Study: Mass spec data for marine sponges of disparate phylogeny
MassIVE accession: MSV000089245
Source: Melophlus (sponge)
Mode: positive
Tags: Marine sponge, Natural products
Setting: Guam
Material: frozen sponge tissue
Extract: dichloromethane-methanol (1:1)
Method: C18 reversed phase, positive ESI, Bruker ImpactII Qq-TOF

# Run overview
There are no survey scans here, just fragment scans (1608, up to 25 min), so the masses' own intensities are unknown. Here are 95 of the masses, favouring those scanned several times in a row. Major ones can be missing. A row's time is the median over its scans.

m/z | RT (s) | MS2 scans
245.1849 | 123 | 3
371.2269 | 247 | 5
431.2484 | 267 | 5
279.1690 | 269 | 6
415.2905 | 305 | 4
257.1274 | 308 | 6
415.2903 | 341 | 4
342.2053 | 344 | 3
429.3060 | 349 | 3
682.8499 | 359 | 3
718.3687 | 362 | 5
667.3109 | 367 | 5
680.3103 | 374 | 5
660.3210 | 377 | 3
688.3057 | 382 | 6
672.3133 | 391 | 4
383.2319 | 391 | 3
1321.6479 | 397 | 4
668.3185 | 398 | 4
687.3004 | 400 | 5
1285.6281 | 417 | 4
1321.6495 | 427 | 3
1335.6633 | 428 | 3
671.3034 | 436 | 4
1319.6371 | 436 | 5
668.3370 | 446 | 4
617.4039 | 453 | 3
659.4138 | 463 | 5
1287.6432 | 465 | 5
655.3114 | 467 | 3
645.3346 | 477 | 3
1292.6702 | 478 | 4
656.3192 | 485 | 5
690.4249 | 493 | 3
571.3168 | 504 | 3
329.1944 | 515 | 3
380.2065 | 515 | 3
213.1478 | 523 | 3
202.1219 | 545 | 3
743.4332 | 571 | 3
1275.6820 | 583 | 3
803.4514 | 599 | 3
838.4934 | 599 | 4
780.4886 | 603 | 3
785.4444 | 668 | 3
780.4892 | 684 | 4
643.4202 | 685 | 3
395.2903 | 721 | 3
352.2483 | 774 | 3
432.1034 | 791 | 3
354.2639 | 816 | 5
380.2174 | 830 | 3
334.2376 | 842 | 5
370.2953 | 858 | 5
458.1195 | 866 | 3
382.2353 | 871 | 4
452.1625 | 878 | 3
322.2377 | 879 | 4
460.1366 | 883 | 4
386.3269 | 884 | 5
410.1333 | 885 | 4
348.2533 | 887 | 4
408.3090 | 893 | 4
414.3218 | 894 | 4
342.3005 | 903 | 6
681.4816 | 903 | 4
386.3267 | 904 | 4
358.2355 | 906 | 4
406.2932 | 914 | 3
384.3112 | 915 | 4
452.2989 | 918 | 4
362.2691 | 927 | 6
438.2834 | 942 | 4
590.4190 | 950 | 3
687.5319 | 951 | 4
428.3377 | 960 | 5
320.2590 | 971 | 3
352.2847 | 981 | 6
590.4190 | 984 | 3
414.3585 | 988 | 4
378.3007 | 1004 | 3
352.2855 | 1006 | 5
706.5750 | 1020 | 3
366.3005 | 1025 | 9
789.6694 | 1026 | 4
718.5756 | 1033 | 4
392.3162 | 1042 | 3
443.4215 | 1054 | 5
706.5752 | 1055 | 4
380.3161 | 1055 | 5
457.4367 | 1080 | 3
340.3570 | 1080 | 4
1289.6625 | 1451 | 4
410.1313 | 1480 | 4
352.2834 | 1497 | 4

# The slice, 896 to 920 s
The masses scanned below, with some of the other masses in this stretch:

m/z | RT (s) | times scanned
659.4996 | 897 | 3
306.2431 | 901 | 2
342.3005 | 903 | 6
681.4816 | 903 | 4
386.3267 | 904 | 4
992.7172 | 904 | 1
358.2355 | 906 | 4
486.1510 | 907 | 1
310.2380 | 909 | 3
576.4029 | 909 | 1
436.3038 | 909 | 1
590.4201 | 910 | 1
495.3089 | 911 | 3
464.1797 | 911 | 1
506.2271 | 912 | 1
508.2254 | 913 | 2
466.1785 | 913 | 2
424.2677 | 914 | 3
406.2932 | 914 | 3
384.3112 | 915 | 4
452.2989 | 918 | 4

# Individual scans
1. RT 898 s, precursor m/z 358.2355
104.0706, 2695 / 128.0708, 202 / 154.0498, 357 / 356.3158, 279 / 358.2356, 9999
Tentative composition C20H33NNaO3+. Another ion of the same compound would help confirm this.
Assigned peaks: 104.0706 = C4H10NO2+; 128.0708 = C6H10NO2+; 154.0498 = C7H8NO3+; 358.2356 = C20H33NNaO3+ precursor

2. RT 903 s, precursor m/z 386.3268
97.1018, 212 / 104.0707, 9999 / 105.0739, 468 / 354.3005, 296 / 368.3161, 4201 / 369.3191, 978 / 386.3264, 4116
Tentative composition C22H44NO4+.
Assigned peaks: 104.0707 = C4H10NO2+; 368.3161 = C22H42NO3+ (H2O lost); 386.3264 = C22H44NO4+ precursor

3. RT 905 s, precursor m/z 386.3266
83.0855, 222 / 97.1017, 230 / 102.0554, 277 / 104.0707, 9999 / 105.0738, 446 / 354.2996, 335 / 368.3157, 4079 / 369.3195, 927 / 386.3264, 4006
Tentative composition C22H44NO4+.
Assigned peaks: 104.0707 = C4H10NO2+; 368.3157 = C22H42NO3+ (H2O lost); 386.3264 = C22H44NO4+ precursor

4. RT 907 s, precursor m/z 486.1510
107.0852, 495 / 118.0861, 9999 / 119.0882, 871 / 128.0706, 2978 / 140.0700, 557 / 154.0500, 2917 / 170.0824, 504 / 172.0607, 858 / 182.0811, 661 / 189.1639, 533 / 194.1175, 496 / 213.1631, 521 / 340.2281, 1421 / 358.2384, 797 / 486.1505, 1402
Fragments with one fitting formula: 154.0500 C7H8NO3+, 118.0861 C5H12NO2+. No confident formula. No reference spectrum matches.

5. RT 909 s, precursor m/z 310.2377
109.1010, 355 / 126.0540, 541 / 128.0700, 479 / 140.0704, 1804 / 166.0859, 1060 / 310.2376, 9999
[M+H]+ of C18H31NO3; a weak lead is CCCCCCCCCCCC(=O)c1c(O)c(C)n(C)c1O or something close to it.
Possible structures for C18H31NO3 [M+H]+ (probability): CCCCCCCCCCCC(=O)c1c(O)c(C)n(C)c1O, p=0.43; 2-dodecanimidoyl-3,4-dihydroxycyclohex-2-en-1-one, CCCCCCCCCCCC(=N)C1=C(O)C(O)CCC1=O, p=0.03; none of these, p=0.54
Assigned peaks: 109.1010 = C8H13+; 126.0540 = C6H8NO2+ (C12H24O lost); 128.0700 = C6H10NO2+ (C12H22O lost); 140.0704 = C7H10NO2+ (C11H22O lost); 166.0859 = C9H12NO2+ (C9H20O lost); 310.2376 = C18H32NO3+ precursor

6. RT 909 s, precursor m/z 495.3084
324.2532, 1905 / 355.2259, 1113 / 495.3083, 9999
Tentative composition C29H44NaO5+. This scan alone may not settle the call.

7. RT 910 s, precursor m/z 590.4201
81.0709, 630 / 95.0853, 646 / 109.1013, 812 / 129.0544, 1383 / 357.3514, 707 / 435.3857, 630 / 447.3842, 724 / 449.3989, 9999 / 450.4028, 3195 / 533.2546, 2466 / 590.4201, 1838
Tentative composition C31H61NO7P+. Likely class: Glycerophospholipids.
Assigned peaks: 81.0709 = C6H9+; 95.0853 = C7H11+; 109.1013 = C8H13+; 129.0544 = C6H9O3+; 357.3514 = C26H45+; 447.3842 = C29H51O3+; 449.3989 = C29H53O3+ (C2H8NO4P lost); 590.4201 = C31H61NO7P+ precursor

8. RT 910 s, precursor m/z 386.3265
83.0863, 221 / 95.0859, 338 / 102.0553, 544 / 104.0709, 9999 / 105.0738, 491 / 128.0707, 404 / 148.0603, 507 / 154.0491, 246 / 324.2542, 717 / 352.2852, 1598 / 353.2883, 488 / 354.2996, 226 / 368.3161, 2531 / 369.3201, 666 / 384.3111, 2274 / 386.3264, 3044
Tentative composition C22H44NO4+.
Assigned peaks: 102.0553 = C4H8NO2+; 104.0709 = C4H10NO2+; 128.0707 = C6H10NO2+; 148.0603 = C5H10NO4+; 324.2542 = C19H34NO3+; 352.2852 = C21H38NO3+; 368.3161 = C22H42NO3+ (H2O lost); 386.3264 = C22H44NO4+ precursor

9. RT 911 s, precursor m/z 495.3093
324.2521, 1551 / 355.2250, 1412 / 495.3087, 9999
Tentative composition C29H44NaO5+. This scan alone may not settle the call.

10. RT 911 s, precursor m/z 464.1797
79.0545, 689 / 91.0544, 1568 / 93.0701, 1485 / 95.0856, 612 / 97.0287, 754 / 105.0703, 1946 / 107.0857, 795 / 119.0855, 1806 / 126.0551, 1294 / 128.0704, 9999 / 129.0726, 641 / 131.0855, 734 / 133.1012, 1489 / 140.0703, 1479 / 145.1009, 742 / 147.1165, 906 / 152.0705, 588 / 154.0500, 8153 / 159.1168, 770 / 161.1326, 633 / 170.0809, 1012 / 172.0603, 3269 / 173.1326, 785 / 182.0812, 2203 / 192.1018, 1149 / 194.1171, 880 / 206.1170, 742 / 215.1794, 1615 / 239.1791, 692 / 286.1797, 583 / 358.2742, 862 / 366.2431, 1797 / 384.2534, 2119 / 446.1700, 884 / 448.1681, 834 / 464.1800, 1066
Ranked ion formulas (unconfirmed): C25H26N3O6+ 0.61. Top candidate: [M+H]+ of C25H25N3O6. If C25H26N3O6+: peaks explained: 446.1700 C25H24N3O5+, 206.1170 C12H16NO2+, 194.1171 C11H16NO2+, 192.1018 C11H14NO2+, 182.0812 C9H12NO3+, 173.1326 C13H17+, 172.0603 C7H10NO4+, 170.0809 C8H12NO3+, 161.1326 C12H17+, 159.1168 C12H15+, 154.0500 C7H8NO3+, 152.0705 C8H10NO2+, 147.1165 C11H15+, 145.1009 C11H13+, 140.0703 C7H10NO2+, 133.1012 C10H13+, 131.0855 C10H11+, 128.0704 C6H10NO2+, 126.0551 C6H8NO2+, 119.0855 C9H11+, 107.0857 C8H11+, 105.0703 C8H9+, 97.0287 C5H5O2+, 95.0856 C7H11+, 93.0701 C7H9+, 91.0544 C7H7+, 79.0545 C6H7+. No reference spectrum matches.

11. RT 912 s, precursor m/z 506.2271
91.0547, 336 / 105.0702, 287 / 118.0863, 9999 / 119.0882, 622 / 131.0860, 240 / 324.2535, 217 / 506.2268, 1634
Fragments with one fitting formula: 118.0863 C5H12NO2+. Ranked ion formulas (unconfirmed): C28H32N3O6+ 0.10. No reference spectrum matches.

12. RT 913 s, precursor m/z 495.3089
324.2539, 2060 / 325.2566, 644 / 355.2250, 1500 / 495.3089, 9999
Tentative composition C29H44NaO5+. This scan alone may not settle the call.

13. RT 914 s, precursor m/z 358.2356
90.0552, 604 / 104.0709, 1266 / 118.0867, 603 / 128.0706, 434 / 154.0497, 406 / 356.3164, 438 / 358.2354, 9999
Tentative composition C20H33NNaO3+. Another ion of the same compound would help confirm this.
Assigned peaks: 90.0552 = C3H8NO2+; 104.0709 = C4H10NO2+; 118.0867 = C5H12NO2+; 128.0706 = C6H10NO2+; 154.0497 = C7H8NO3+; 358.2354 = C20H33NNaO3+ precursor

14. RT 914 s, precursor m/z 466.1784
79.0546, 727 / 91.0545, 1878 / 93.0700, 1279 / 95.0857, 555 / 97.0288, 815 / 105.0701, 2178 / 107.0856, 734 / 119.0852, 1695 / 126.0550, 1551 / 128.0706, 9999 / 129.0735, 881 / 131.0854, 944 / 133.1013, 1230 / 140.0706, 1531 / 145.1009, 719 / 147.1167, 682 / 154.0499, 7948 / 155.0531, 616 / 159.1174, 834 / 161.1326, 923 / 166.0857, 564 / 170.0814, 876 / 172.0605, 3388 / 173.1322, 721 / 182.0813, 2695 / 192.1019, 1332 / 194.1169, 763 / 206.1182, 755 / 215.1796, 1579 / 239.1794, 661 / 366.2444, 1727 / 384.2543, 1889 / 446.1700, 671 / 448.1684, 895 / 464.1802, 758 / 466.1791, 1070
Fragments with one fitting formula: 173.1322 C13H17+, 161.1326 C12H17+, 159.1174 C12H15+, 154.0499 C7H8NO3+, 147.1167 C11H15+, 145.1009 C11H13+, 133.1013 C10H13+, 131.0854 C10H11+, 119.0852 C9H11+, 107.0856 C8H11+, 105.0701 C8H9+, 97.0288 C5H5O2+, 95.0857 C7H11+, 93.0700 C7H9+, 91.0545 C7H7+, 79.0546 C6H7+. Commonly read as 91.0545 (benzyl or tropylium), though other structures fit. Ranked ion formulas (unconfirmed): C25H28N3O4S+ 0.38; C21H28N3O9+ 0.14. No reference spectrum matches.

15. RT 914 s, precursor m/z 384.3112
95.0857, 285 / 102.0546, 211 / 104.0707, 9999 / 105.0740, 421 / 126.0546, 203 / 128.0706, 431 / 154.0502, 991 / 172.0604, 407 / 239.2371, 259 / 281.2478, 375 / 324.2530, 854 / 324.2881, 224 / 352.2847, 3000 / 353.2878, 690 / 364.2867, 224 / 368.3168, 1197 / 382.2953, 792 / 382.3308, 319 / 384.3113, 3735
Ion formula C22H42NO4+; adduct and structure open.
Assigned peaks: 104.0707 = C4H10NO2+; 128.0706 = C6H10NO2+; 154.0502 = C7H8NO3+; 172.0604 = C7H10NO4+; 324.2530 = C19H34NO3+ (C3H8O lost); 352.2847 = C21H38NO3+ (CH4O lost); 384.3113 = C22H42NO4+ precursor

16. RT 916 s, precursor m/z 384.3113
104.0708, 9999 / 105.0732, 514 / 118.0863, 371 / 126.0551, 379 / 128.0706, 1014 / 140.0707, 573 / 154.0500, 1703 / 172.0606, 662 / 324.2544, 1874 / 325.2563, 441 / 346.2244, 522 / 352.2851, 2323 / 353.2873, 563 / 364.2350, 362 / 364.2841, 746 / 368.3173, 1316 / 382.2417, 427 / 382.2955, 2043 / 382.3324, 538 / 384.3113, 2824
Ion formula C22H42NO4+; adduct and structure open.
Assigned peaks: 104.0708 = C4H10NO2+; 128.0706 = C6H10NO2+; 140.0707 = C7H10NO2+; 154.0500 = C7H8NO3+; 172.0606 = C7H10NO4+; 324.2544 = C19H34NO3+ (C3H8O lost); 352.2851 = C21H38NO3+ (CH4O lost); 384.3113 = C22H42NO4+ precursor

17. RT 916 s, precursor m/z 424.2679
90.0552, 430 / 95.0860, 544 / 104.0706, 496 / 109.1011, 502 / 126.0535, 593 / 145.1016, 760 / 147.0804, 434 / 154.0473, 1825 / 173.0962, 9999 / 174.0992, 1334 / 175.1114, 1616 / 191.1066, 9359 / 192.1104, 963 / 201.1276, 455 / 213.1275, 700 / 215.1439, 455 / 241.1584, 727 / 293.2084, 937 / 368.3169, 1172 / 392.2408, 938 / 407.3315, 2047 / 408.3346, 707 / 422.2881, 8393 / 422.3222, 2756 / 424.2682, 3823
Fragments with one fitting formula: 145.1016 C11H13+, 109.1011 C8H13+, 95.0860 C7H11+. No confident formula. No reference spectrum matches.

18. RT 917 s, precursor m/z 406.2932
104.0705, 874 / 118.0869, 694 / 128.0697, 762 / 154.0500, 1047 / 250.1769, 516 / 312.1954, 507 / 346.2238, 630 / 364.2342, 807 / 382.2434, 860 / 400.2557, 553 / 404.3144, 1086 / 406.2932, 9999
Ion formula C22H41NNaO4+; adduct and structure open. Another ion of the same compound would help confirm this.

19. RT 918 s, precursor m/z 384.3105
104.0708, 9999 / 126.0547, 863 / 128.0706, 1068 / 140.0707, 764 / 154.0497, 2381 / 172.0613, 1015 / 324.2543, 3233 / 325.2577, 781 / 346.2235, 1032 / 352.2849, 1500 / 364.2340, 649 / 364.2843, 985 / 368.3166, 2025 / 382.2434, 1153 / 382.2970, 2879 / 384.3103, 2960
Ion formula C22H42NO4+; adduct and structure open.
Assigned peaks: 104.0708 = C4H10NO2+; 126.0547 = C6H8NO2+; 128.0706 = C6H10NO2+; 140.0707 = C7H10NO2+; 154.0497 = C7H8NO3+; 324.2543 = C19H34NO3+ (C3H8O lost); 352.2849 = C21H38NO3+ (CH4O lost); 384.3103 = C22H42NO4+ precursor

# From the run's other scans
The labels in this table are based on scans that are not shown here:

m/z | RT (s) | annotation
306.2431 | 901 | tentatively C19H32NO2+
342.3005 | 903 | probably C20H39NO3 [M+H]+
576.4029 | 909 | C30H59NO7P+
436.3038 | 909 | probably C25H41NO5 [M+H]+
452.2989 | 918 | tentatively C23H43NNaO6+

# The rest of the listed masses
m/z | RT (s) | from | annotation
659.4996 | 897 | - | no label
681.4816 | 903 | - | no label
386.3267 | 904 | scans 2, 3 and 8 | tentatively C22H44NO4+
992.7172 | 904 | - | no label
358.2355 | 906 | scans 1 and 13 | tentatively C20H33NNaO3+
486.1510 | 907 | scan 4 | no label
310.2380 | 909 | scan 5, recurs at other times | tentatively CCCCCCCCCCCC(=O)c1c(O)c(C)n(C)c1O or an isomer, C18H31NO3 [M+H]+ (perhaps background, or a peak's tail)
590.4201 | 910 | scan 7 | tentatively C31H61NO7P+
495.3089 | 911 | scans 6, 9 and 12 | tentatively C29H44NaO5+
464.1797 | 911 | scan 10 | no label
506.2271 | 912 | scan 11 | no label
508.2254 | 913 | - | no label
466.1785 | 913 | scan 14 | no label
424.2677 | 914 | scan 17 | no label
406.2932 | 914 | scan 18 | probably C22H41NNaO4+
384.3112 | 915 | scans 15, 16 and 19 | C22H42NO4+